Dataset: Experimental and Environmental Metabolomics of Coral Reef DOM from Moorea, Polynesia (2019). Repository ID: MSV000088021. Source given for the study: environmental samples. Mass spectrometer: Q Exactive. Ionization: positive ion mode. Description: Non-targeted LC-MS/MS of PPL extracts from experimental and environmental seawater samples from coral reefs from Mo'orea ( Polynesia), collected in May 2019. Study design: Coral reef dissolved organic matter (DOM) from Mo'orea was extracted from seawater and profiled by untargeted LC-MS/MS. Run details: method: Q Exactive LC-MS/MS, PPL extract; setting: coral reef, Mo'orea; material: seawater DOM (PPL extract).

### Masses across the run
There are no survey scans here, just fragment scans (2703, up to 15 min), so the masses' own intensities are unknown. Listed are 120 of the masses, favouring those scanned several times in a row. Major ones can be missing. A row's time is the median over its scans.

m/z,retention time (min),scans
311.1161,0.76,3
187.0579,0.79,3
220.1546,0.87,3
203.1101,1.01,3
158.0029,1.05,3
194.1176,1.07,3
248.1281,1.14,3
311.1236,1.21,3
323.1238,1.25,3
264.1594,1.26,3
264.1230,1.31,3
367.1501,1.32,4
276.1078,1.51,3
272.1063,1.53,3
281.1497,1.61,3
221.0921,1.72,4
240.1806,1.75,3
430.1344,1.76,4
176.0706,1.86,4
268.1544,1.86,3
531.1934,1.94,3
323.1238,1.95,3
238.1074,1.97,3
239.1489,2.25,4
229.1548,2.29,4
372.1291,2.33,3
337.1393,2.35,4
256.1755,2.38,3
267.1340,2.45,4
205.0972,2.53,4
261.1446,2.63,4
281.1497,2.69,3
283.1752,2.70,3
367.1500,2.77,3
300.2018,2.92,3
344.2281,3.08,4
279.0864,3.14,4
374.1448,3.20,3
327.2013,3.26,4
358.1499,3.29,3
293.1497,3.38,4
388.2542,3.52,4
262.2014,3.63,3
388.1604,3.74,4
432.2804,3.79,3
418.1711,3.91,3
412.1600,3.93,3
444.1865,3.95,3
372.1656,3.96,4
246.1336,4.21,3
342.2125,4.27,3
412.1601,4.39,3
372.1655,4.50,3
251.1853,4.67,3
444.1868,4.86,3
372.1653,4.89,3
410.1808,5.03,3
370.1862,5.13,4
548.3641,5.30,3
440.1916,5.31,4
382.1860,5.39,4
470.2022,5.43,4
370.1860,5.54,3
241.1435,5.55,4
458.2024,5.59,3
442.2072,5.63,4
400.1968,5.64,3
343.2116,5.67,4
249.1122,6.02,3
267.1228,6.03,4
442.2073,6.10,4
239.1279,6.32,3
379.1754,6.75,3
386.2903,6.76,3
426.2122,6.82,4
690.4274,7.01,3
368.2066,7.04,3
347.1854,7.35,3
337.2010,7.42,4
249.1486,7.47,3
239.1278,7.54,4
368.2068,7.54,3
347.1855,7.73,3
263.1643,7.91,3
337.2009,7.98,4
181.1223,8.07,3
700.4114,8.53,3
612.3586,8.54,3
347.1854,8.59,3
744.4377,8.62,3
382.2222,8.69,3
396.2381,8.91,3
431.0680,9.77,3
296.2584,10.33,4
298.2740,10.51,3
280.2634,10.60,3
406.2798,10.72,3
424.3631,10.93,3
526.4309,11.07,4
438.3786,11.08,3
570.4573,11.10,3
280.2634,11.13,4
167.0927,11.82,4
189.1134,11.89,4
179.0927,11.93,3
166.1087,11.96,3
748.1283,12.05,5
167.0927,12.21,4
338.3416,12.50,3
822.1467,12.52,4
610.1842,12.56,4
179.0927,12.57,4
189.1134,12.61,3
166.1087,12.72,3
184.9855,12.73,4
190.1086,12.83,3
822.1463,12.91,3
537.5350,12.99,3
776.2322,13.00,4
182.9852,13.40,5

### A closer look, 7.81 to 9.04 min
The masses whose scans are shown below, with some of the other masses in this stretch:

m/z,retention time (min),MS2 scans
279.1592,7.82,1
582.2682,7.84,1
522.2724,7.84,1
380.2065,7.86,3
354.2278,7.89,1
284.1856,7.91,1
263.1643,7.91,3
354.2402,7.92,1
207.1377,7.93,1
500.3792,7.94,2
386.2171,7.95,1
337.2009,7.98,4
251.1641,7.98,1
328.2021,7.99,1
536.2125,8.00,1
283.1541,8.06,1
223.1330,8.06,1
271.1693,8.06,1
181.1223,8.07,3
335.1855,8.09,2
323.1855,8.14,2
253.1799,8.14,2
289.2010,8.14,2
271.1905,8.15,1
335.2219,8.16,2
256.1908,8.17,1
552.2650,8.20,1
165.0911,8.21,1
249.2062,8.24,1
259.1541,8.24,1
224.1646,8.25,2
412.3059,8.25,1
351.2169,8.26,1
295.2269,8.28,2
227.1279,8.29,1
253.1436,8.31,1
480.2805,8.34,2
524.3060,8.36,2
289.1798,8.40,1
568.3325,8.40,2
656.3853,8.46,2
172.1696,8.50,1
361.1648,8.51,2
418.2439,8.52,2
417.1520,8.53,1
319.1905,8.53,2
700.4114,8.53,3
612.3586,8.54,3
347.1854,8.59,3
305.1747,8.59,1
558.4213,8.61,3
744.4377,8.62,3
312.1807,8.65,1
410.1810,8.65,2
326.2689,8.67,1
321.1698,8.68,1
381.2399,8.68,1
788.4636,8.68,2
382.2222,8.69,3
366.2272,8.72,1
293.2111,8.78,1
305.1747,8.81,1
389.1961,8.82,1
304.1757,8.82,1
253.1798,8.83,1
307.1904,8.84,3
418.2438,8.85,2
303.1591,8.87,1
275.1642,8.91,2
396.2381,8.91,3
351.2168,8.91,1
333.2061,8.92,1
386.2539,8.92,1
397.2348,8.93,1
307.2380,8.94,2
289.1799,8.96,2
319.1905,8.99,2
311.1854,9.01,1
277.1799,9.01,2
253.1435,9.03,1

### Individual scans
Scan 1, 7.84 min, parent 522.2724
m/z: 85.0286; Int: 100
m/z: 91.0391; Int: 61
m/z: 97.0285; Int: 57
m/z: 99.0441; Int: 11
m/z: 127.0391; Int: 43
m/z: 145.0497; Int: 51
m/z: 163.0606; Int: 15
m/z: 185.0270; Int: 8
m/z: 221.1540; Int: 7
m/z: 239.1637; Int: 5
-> Ion C24H44NO9S+, likely [M+NH4]+ of C24H40O9S; structure open. Estimated probability 0.88.
Peaks:
- 239.1637 C14H23O3+
- 221.1540 C14H21O2+
- 185.0270 C8H9O3S+
- 163.0606 C6H11O5+
- 145.0497 C6H9O4+
- 127.0391 C6H7O3+
- 99.0441 C5H7O2+
- 97.0285 C5H5O2+
- 91.0391 C3H7O3+
- 85.0286 C4H5O2+

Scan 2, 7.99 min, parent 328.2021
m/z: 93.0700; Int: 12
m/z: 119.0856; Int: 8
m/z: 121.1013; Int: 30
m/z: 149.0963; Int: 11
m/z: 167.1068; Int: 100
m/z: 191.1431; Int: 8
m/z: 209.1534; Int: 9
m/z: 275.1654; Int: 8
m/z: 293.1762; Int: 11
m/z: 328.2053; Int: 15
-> Ion formula probably C19H26N3O2+. This ion alone may not settle the call. Estimated probability 0.77.
Peaks:
- 328.2053 C19H26N3O2+ (precursor)
- 209.1534 C13H21O2+ (loss of C6H5N3)
- 191.1431 C13H19O+ (loss of C6H7N3O)
- 167.1068 C10H15O2+ (loss of C9H11N3)
- 149.0963 C10H13O+ (loss of C9H13N3O)
- 121.1013 C9H13+
- 119.0856 C9H11+
- 93.0700 C7H9+

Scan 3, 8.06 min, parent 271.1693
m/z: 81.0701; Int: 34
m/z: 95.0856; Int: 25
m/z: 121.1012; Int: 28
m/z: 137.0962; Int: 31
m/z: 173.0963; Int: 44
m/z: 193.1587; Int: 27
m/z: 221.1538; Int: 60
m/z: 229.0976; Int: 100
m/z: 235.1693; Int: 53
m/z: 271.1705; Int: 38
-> Ion formula probably C18H23O2+. Estimated probability 0.60.
Peaks:
- 271.1705 C18H23O2+ (precursor)
- 221.1538 C14H21O2+ (loss of C4H2)
- 173.0963 C12H13O+ (loss of C6H10O)
- 137.0962 C9H13O+ (loss of C9H10O)
- 121.1012 C9H13+ (loss of C9H10O2)
- 95.0856 C7H11+ (loss of C11H12O2)
- 81.0701 C6H9+ (loss of C12H14O2)

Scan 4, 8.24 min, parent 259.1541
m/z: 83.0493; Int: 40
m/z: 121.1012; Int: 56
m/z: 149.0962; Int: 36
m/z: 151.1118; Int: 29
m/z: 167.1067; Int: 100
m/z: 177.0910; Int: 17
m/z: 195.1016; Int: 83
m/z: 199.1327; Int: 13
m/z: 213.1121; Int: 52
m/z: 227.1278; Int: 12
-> [M+H]+ of C13H22O5; a weak lead is dimethyl 4-oxoundecanedioate, COC(=O)CCCCCCC(=O)CCC(=O)OC or something close to it. Estimated probability 0.50.
Peaks:
- 227.1278 C12H19O4+ (loss of CH4O)
- 213.1121 C11H17O4+ (loss of C2H6O)
- 199.1327 C11H19O3+ (loss of C2H4O2)
- 195.1016 C11H15O3+
- 177.0910 C11H13O2+
- 167.1067 C10H15O2+ (loss of C3H8O3)
- 151.1118 C10H15O+ (loss of C3H8O4)
- 149.0962 C10H13O+
- 121.1012 C9H13+ (loss of C4H10O5)
- 83.0493 C5H7O+ (loss of C8H16O4)
Structure candidates for C13H22O5 [M+H]+, most likely first:
- dimethyl 4-oxoundecanedioate, COC(=O)CCCCCCC(=O)CCC(=O)OC, p=0.14
- other, p=0.86

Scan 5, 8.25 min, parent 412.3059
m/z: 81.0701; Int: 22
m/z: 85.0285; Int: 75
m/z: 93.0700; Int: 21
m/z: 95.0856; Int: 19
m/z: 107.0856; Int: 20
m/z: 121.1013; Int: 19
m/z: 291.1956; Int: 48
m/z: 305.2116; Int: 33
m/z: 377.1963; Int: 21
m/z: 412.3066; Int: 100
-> Ion formula probably C23H42NO5+. A better scan would help confirm this. Estimated probability 0.83.
Peaks:
- 412.3066 C23H42NO5+ (precursor)
- 121.1013 C9H13+
- 107.0856 C8H11+
- 95.0856 C7H11+
- 93.0700 C7H9+
- 85.0285 C4H5O2+
- 81.0701 C6H9+
Structure candidates for C23H38O5 [M+NH4]+, most likely first:
- Gemeprost, CCCCC(C)(C)C(O)C=CC1C(O)CC(=O)C1CCCCC=CC(=O)OC, p=0.15
- other, p=0.85

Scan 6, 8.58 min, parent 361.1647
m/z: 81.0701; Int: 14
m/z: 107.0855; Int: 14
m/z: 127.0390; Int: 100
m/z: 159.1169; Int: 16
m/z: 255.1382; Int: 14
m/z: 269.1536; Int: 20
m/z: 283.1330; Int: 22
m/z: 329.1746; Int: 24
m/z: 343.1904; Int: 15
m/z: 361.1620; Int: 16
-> The ion is C20H25O6+. Estimated probability 1.00.
Peaks:
- 361.1620 C20H25O6+ (precursor)
- 283.1330 C18H19O3+ (loss of C2H6O3)
- 269.1536 C18H21O2+ (loss of C2H4O4)
- 255.1382 C17H19O2+ (loss of C3H6O4)
- 159.1169 C12H15+
- 127.0390 C6H7O3+
- 107.0855 C8H11+
- 81.0701 C6H9+

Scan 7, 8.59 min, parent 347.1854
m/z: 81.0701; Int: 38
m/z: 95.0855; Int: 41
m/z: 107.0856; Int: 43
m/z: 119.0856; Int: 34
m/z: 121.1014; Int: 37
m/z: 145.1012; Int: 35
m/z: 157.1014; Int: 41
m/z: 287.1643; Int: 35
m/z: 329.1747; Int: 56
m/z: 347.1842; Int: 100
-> The ion is C20H27O5+. Estimated probability 1.00.
Peaks:
- 347.1842 C20H27O5+ (precursor)
- 329.1747 C20H25O4+ (loss of H2O)
- 287.1643 C18H23O3+ (loss of C2H4O2)
- 157.1014 C12H13+ (loss of C8H14O5)
- 145.1012 C11H13+
- 121.1014 C9H13+
- 119.0856 C9H11+
- 107.0856 C8H11+
- 95.0855 C7H11+
- 81.0701 C6H9+

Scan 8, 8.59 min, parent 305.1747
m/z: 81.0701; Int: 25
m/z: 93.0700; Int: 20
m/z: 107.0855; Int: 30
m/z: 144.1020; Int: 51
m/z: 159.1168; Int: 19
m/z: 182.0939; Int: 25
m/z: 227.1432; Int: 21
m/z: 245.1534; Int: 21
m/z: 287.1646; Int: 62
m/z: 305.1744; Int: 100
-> The ion is C18H25O4+. Estimated probability 1.00.
Peaks:
- 305.1744 C18H25O4+ (precursor)
- 287.1646 C18H23O3+ (loss of H2O)
- 245.1534 C16H21O2+ (loss of C2H4O2)
- 227.1432 C16H19O+ (loss of C2H6O3)
- 182.0939 C10H14O3+•
- 159.1168 C12H15+ (loss of C6H10O4)
- 107.0855 C8H11+ (loss of C10H14O4)
- 93.0700 C7H9+
- 81.0701 C6H9+

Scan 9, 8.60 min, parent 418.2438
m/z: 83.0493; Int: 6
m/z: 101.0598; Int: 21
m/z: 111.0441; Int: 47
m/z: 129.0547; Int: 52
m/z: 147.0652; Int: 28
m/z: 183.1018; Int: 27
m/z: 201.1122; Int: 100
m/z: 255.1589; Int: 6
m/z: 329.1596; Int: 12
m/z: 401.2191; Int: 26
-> The ion is C20H36NO8+. Estimated probability 1.00.
Peaks:
- 329.1596 C16H25O7+ (loss of C4H11NO)
- 255.1589 C14H23O4+ (loss of C6H13NO4)
- 201.1122 C10H17O4+
- 183.1018 C10H15O3+
- 147.0652 C6H11O4+
- 129.0547 C6H9O3+
- 111.0441 C6H7O2+
- 101.0598 C5H9O2+
- 83.0493 C5H7O+

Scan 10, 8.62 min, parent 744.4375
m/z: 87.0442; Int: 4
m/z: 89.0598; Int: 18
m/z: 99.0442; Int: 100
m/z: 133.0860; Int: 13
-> Ion C34H66NO16+, likely [M+NH4]+ of C34H62O16; structure open. Estimated probability 0.99.
Peaks:
- 133.0860 C6H13O3+
- 99.0442 C5H7O2+
- 89.0598 C4H9O2+
- 87.0442 C4H7O2+

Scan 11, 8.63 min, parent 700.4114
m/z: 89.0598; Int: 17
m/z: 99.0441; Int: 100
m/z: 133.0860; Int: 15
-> Ion C32H62NO15+, likely [M+NH4]+ of C32H58O15; structure open. Estimated probability 0.99.
Peaks:
- 133.0860 C6H13O3+
- 99.0441 C5H7O2+
- 89.0598 C4H9O2+

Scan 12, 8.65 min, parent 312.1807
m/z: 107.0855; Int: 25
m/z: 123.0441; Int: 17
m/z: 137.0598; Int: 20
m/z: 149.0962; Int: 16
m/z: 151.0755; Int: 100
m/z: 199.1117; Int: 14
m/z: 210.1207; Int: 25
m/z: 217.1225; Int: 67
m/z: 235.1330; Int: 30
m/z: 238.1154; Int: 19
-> Ion C16H26NO5+, likely [M+NH4]+ of C16H22O5; structure open. Estimated probability 0.93.
Peaks:
- 235.1330 C14H19O3+ (loss of C2H7NO2)
- 217.1225 C14H17O2+
- 199.1117 C14H15O+
- 151.0755 C9H11O2+ (loss of C7H15NO3)
- 149.0962 C10H13O+ (loss of C6H13NO4)
- 137.0598 C8H9O2+ (loss of C8H17NO3)
- 123.0441 C7H7O2+ (loss of C9H19NO3)
- 107.0855 C8H11+

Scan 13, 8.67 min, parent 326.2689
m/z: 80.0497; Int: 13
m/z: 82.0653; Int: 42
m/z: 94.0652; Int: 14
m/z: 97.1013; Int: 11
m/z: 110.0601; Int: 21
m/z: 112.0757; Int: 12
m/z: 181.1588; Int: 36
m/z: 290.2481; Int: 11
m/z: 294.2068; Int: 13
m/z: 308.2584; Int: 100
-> The ion is C19H36NO3+. Estimated probability 0.99.
Peaks:
- 308.2584 C19H34NO2+ (loss of H2O)
- 290.2481 C19H32NO+ (loss of 2 H2O)
- 181.1588 C12H21O+ (loss of C7H15NO2)
- 112.0757 C6H10NO+
- 110.0601 C6H8NO+
- 97.1013 C7H13+
- 94.0652 C6H8N+
- 82.0653 C5H8N+
- 80.0497 C5H6N+

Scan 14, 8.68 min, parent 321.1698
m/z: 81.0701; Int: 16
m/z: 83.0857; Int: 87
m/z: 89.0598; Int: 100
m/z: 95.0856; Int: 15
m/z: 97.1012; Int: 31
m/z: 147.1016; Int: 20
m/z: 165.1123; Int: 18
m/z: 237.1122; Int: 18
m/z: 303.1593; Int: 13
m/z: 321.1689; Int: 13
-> Ion C18H25O5+, likely [M+H]+ of C18H24O5; structure open. Estimated probability 0.89.
Peaks:
- 321.1689 C18H25O5+ (precursor)
- 303.1593 C18H23O4+ (loss of H2O)
- 237.1122 C13H17O4+ (loss of C5H8O)
- 165.1123 C7H17O4+ (loss of C11H8O)
- 147.1016 C7H15O3+ (loss of C11H10O2)
- 97.1012 C7H13+
- 95.0856 C7H11+
- 83.0857 C6H11+
- 81.0701 C6H9+

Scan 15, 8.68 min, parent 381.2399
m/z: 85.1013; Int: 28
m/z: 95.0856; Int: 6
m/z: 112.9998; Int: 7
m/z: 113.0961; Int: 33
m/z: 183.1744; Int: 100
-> By mass alone: 113.0961 C7H13O+, 95.0856 C7H11+, 85.1013 C6H13+. Formula candidates: C18H38O6P+ 0.33; C23H34NaO3+ 0.10. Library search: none.

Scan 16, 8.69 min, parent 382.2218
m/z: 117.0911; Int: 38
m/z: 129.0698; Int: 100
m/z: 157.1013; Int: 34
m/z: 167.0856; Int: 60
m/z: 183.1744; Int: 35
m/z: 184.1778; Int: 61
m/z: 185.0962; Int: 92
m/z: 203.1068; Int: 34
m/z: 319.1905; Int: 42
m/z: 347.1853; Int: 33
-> Ion C20H32NO6+, likely [M+NH4]+ of C20H28O6; structure open. Estimated probability 0.93.
Peaks:
- 347.1853 C20H27O5+ (loss of H2O + NH3)
- 319.1905 C19H27O4+ (loss of CH5NO2)
- 203.1068 C13H15O2+ (loss of C7H17NO4)
- 185.0962 C13H13O+
- 183.1744 C12H23O+ (loss of C8H9NO5)
- 167.0856 C13H11+
- 157.1013 C12H13+
- 129.0698 C10H9+
- 117.0911 C6H13O2+

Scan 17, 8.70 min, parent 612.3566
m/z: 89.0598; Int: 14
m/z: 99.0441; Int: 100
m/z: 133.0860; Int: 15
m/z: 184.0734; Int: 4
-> Ion C28H54NO13+, likely [M+NH4]+ of C28H50O13; structure open. Estimated probability 0.98.
Peaks:
- 133.0860 C6H13O3+
- 99.0441 C5H7O2+
- 89.0598 C4H9O2+

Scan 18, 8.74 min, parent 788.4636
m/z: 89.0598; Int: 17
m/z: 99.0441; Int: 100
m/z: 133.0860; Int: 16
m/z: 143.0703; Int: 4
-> Ion C36H70NO17+, likely [M+NH4]+ of C36H66O17; structure open. Estimated probability 0.95.
Peaks:
- 143.0703 C7H11O3+
- 133.0860 C6H13O3+
- 99.0441 C5H7O2+
- 89.0598 C4H9O2+

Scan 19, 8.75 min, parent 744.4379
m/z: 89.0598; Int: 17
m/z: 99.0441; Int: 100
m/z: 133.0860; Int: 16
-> Ion C34H66NO16+, likely [M+NH4]+ of C34H62O16; structure open. Estimated probability 0.99.
Peaks:
- 133.0860 C6H13O3+
- 99.0441 C5H7O2+
- 89.0598 C4H9O2+

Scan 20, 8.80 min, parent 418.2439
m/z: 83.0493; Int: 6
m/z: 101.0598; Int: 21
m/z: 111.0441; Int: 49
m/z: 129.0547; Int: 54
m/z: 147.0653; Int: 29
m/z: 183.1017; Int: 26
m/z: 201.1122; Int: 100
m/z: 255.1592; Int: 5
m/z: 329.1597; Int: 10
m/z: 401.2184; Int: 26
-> The ion is C20H36NO8+. Estimated probability 1.00.
Peaks:
- 329.1597 C16H25O7+ (loss of C4H11NO)
- 255.1592 C14H23O4+ (loss of C6H13NO4)
- 201.1122 C10H17O4+
- 183.1017 C10H15O3+
- 147.0653 C6H11O4+
- 129.0547 C6H9O3+
- 111.0441 C6H7O2+
- 101.0598 C5H9O2+
- 83.0493 C5H7O+

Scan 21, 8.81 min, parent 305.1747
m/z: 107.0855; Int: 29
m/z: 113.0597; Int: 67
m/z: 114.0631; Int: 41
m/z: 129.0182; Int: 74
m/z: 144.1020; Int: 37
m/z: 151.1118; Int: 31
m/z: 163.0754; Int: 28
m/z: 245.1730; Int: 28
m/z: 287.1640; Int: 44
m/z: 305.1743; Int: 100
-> The ion is C18H25O4+. Estimated probability 0.99.
Peaks:
- 305.1743 C18H25O4+ (precursor)
- 287.1640 C18H23O3+ (loss of H2O)
- 163.0754 C10H11O2+ (loss of C8H14O2)
- 151.1118 C10H15O+ (loss of C8H10O3)
- 129.0182 C5H5O4+ (loss of C13H20)
- 113.0597 C6H9O2+ (loss of C12H16O2)
- 107.0855 C8H11+ (loss of C10H14O4)

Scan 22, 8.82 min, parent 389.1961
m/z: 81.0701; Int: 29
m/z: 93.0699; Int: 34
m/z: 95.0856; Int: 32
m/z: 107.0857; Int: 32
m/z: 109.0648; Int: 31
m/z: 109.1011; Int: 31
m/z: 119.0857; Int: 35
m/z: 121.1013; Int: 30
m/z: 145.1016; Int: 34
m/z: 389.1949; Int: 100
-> The ion is C22H29O6+. Estimated probability 1.00.
Peaks:
- 389.1949 C22H29O6+ (precursor)
- 145.1016 C11H13+
- 121.1013 C9H13+
- 119.0857 C9H11+
- 109.1011 C8H13+
- 109.0648 C7H9O+
- 107.0857 C8H11+
- 95.0856 C7H11+
- 93.0699 C7H9+
- 81.0701 C6H9+

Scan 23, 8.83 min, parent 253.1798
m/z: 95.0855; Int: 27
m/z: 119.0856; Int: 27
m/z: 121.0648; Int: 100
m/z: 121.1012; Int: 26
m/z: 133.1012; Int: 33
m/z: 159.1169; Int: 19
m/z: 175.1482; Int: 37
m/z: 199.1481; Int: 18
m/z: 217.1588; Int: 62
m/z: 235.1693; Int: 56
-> Ion C15H25O3+, likely [M+H]+ of C15H24O3; structure open. Estimated probability 0.99.
Peaks:
- 235.1693 C15H23O2+ (loss of H2O)
- 217.1588 C15H21O+ (loss of 2 H2O)
- 199.1481 C15H19+ (loss of 3 H2O)
- 175.1482 C13H19+ (loss of C2H6O3)
- 159.1169 C12H15+
- 133.1012 C10H13+ (loss of C5H12O3)
- 121.1012 C9H13+ (loss of C6H12O3)
- 121.0648 C8H9O+ (loss of C7H16O2)
- 119.0856 C9H11+ (loss of C6H14O3)
- 95.0855 C7H11+ (loss of C8H14O3)

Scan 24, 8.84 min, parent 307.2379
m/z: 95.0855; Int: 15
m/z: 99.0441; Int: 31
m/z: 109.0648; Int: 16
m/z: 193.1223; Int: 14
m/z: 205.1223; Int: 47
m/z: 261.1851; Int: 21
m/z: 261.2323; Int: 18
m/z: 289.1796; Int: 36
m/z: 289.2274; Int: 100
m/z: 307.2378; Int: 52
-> The ion is C18H31N2O2+. Estimated probability 1.00.
Peaks:
- 307.2378 C18H31N2O2+ (precursor)
- 289.2274 C18H29N2O+ (loss of H2O)
- 261.2323 C17H29N2+ (loss of CH2O2)
- 261.1851 C17H25O2+ (loss of CH6N2)
- 205.1223 C13H17O2+ (loss of C5H14N2)
- 193.1223 C12H17O2+ (loss of C6H14N2)
- 109.0648 C7H9O+ (loss of C11H22N2O)
- 99.0441 C5H7O2+
- 95.0855 C7H11+

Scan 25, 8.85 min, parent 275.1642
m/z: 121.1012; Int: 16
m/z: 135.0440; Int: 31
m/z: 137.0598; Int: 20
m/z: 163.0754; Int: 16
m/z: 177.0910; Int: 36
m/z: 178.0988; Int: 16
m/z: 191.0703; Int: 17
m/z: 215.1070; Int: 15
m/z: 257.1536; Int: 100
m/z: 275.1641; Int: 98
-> The ion is C17H23O3+. Estimated probability 1.00.
Peaks:
- 275.1641 C17H23O3+ (precursor)
- 257.1536 C17H21O2+ (loss of H2O)
- 215.1070 C14H15O2+ (loss of C3H8O)
- 191.0703 C11H11O3+ (loss of C6H12)
- 178.0988 C11H14O2+•
- 177.0910 C11H13O2+ (loss of C6H10O)
- 163.0754 C10H11O2+ (loss of C7H12O)
- 137.0598 C8H9O2+ (loss of C9H14O)
- 135.0440 C8H7O2+ (loss of C9H16O)
- 121.1012 C9H13+ (loss of C8H10O3)

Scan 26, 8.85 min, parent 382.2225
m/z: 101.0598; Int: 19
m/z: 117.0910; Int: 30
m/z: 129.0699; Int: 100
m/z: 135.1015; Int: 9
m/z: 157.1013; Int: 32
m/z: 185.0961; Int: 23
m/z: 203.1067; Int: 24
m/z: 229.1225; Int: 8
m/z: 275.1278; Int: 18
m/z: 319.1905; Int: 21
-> Ion C20H32NO6+, likely [M+NH4]+ of C20H28O6; structure open. Estimated probability 0.98.
Peaks:
- 319.1905 C19H27O4+ (loss of CH5NO2)
- 203.1067 C13H15O2+ (loss of C7H17NO4)
- 185.0961 C13H13O+
- 157.1013 C12H13+
- 135.1015 C6H15O3+
- 129.0699 C10H9+
- 117.0910 C6H13O2+
- 101.0598 C5H9O2+

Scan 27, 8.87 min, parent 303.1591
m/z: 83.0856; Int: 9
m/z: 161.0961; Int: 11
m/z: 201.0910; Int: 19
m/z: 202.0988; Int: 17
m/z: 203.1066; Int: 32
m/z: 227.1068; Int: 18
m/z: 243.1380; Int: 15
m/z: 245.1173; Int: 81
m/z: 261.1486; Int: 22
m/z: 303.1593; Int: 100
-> The ion is C18H23O4+. Estimated probability 1.00.
Peaks:
- 303.1593 C18H23O4+ (precursor)
- 261.1486 C16H21O3+ (loss of C2H2O)
- 245.1173 C15H17O3+ (loss of C3H6O)
- 243.1380 C16H19O2+ (loss of C2H4O2)
- 227.1068 C15H15O2+ (loss of C3H8O2)
- 203.1066 C13H15O2+ (loss of C5H8O2)
- 202.0988 C13H14O2+•
- 201.0910 C13H13O2+ (loss of C5H10O2)
- 161.0961 C11H13O+ (loss of C7H10O3)
- 83.0856 C6H11+

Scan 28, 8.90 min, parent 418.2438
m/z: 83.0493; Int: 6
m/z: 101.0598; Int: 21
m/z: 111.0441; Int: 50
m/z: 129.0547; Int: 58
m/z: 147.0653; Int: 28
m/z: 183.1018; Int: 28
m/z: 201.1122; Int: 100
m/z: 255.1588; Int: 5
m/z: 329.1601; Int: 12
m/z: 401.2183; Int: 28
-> The ion is C20H36NO8+. Estimated probability 1.00.
Peaks:
- 401.2183 C20H33O8+ (loss of NH3)
- 329.1601 C16H25O7+ (loss of C4H11NO)
- 255.1588 C14H23O4+ (loss of C6H13NO4)
- 201.1122 C10H17O4+
- 183.1018 C10H15O3+
- 147.0653 C6H11O4+
- 129.0547 C6H9O3+
- 111.0441 C6H7O2+
- 101.0598 C5H9O2+
- 83.0493 C5H7O+

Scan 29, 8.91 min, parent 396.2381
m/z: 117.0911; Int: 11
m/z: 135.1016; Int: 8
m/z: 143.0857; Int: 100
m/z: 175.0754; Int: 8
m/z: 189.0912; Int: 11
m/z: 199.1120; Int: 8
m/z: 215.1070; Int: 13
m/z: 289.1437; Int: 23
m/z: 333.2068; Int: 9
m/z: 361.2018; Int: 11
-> Ion C21H34NO6+, likely [M+NH4]+ of C21H30O6; structure open. Estimated probability 0.91.
Peaks:
- 361.2018 C21H29O5+ (loss of H2O + NH3)
- 333.2068 C20H29O4+ (loss of CH5NO2)
- 215.1070 C14H15O2+
- 199.1120 C14H15O+
- 189.0912 C12H13O2+
- 175.0754 C11H11O2+
- 143.0857 C11H11+
- 135.1016 C6H15O3+
- 117.0911 C6H13O2+

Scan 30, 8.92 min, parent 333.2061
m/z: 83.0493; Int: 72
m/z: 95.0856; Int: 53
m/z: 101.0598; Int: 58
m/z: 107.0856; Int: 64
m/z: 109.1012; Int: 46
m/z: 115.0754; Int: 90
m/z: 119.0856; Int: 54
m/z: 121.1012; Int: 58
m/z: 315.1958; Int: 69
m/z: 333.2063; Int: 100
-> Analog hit: 12,15-dihydroxy-7-methyl-8-oxabicyclo[11.3.0]hexadeca-2,10-dien-9-one | CC1CCCC=CC2CC(O)CC2C(O)C=CC(=O)O1 | [M+H-H2O]+ | delta +70.0419 | +C4H6O. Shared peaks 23, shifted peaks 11. That gives C20H29O4+. The formula is firmer than the structure.
Peaks:
- 333.2063 C20H29O4+ (precursor)
- 315.1958 C20H27O3+ (loss of H2O)
- 121.1012 C9H13+
- 119.0856 C9H11+
- 109.1012 C8H13+
- 107.0856 C8H11+
- 95.0856 C7H11+
- 83.0493 C5H7O+

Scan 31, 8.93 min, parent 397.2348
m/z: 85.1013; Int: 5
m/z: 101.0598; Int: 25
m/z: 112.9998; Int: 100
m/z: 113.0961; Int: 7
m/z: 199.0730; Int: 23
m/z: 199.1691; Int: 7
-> Formula candidates: C18H38O7P+ 0.69; C23H34NaO4+ 0.21. If right, neutral C18H37O7P, [M+H]+. Under C18H38O7P+: assigned product ions: 199.1691 C12H23O2+, 199.0730 C6H16O5P+, 113.0961 C7H13O+, 112.9998 CH6O4P+, 101.0598 C5H9O2+, 85.1013 C6H13+. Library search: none.

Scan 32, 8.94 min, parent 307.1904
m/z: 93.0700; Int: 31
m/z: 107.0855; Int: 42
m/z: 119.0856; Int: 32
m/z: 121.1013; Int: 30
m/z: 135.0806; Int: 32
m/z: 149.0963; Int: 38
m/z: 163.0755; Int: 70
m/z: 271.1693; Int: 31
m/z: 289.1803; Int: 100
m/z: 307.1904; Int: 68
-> Level 3: related to the [M+H]+ ion of parthenolide, C=C1C(=O)OC2C1CCC(C)=CCCC1(C)OC21, with +C3H6O (+58.0419 Da). 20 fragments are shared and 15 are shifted. Ion C18H27O4+, neutral C18H26O4. The link is tentative.
Peaks:
- 307.1904 C18H27O4+ (precursor)
- 289.1803 C18H25O3+ (loss of H2O)
- 271.1693 C18H23O2+ (loss of 2 H2O)
- 149.0963 C10H13O+ (loss of C8H14O3)
- 121.1013 C9H13+ (loss of C9H14O4)
- 119.0856 C9H11+ (loss of C9H16O4)
- 107.0855 C8H11+
- 93.0700 C7H9+

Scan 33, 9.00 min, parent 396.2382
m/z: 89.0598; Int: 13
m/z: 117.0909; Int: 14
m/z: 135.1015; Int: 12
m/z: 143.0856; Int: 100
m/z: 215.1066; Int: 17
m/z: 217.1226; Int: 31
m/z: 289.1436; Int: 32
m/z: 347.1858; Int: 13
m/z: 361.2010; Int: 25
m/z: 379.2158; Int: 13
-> Ion C21H34NO6+, likely [M+NH4]+ of C21H30O6; structure open. Estimated probability 0.95.
Peaks:
- 361.2010 C21H29O5+ (loss of H2O + NH3)
- 347.1858 C20H27O5+
- 217.1226 C14H17O2+ (loss of C7H17NO4)
- 215.1066 C14H15O2+
- 143.0856 C11H11+
- 135.1015 C6H15O3+
- 117.0909 C6H13O2+

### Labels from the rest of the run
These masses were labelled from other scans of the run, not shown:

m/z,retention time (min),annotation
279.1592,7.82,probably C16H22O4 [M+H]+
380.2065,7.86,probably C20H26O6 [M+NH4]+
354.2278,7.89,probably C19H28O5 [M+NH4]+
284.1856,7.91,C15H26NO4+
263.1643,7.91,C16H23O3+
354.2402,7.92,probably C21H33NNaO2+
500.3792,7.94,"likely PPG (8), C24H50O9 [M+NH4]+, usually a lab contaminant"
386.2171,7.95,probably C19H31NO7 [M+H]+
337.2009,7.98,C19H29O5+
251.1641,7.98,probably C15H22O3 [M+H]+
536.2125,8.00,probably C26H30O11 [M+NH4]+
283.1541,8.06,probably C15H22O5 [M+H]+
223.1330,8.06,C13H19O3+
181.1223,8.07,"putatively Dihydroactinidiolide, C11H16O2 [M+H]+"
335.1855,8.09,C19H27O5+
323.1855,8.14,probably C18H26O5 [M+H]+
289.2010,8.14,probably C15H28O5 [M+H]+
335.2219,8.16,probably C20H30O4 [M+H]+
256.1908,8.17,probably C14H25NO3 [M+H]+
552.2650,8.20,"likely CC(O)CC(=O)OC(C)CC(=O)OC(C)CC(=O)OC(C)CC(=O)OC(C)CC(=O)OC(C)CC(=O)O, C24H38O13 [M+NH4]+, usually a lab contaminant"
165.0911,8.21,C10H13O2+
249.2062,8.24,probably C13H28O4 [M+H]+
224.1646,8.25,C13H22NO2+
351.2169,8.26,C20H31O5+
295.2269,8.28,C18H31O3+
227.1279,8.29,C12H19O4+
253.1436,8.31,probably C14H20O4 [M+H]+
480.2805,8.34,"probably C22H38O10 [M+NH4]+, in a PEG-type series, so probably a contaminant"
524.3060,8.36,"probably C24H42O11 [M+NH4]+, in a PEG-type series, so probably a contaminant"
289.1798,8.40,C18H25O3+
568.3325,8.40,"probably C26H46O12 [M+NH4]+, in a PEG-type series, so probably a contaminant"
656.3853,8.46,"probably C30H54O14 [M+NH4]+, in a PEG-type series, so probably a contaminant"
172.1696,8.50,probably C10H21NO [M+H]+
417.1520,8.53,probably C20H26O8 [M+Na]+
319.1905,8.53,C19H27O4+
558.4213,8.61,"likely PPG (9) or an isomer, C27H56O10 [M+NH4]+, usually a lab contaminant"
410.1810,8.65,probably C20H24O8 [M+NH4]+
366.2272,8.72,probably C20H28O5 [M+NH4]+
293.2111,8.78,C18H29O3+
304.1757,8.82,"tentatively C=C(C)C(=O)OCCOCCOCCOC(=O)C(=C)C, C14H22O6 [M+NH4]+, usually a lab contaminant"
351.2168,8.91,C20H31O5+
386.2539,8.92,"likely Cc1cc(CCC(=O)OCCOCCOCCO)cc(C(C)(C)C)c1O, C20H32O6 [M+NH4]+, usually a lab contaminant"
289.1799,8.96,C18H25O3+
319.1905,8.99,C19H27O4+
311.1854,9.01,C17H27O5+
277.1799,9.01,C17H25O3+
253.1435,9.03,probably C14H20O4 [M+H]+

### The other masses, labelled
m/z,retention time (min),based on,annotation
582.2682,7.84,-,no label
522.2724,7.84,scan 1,probably C24H40O9S [M+NH4]+
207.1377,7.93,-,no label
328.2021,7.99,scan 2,tentatively C19H26N3O2+
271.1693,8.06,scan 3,tentatively C18H23O2+
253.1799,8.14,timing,probably [M+H-2H2O]+ of the molecule that gives 289.2010 (C15H28O5)
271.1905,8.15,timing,probably [M+H-H2O]+ of the molecule that gives 289.2010 (C15H28O5)
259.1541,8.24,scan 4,"tentatively dimethyl 4-oxoundecanedioate or an isomer, C13H22O5 [M+H]+"
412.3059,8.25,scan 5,tentatively C23H42NO5+
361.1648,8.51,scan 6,C20H25O6+
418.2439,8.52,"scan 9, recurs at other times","C20H36NO8+ (perhaps background, or a peak's tail)"
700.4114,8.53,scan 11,"probably C32H58O15 [M+NH4]+, in a PEG-type series, so probably a contaminant"
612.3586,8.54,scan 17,"probably C28H50O13 [M+NH4]+, in a PEG-type series, so probably a contaminant"
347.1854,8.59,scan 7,C20H27O5+
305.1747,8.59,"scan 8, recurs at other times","C18H25O4+ (perhaps background, or a peak's tail)"
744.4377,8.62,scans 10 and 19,"probably C34H62O16 [M+NH4]+, in a PEG-type series, so probably a contaminant"
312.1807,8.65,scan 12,probably C16H22O5 [M+NH4]+
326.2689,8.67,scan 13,C19H36NO3+
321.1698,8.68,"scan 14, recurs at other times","probably C18H24O5 [M+H]+ (perhaps background, or a peak's tail)"
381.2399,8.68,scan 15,no label
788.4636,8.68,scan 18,"probably C36H66O17 [M+NH4]+, in a PEG-type series, so probably a contaminant"
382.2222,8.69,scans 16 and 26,probably C20H28O6 [M+NH4]+
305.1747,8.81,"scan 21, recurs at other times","C18H25O4+ (perhaps background, or a peak's tail)"
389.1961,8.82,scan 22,C22H29O6+
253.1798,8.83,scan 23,probably C15H24O3 [M+H]+
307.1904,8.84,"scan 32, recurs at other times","probably C18H26O4 [M+H]+ (perhaps background, or a peak's tail)"
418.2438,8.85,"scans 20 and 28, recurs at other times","C20H36NO8+ (perhaps background, or a peak's tail)"
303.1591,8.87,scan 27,C18H23O4+
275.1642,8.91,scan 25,C17H23O3+
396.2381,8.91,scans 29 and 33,probably C21H30O6 [M+NH4]+
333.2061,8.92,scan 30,C20H29O4+
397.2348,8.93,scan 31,no label
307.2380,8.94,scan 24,C18H31N2O2+

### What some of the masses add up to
- At 8.14 min, 3 masses probably come from one molecule, C15H28O5: 289.2010 [M+H]+, 271.1905 [M+H-H2O]+ and 253.1799 [M+H-2H2O]+.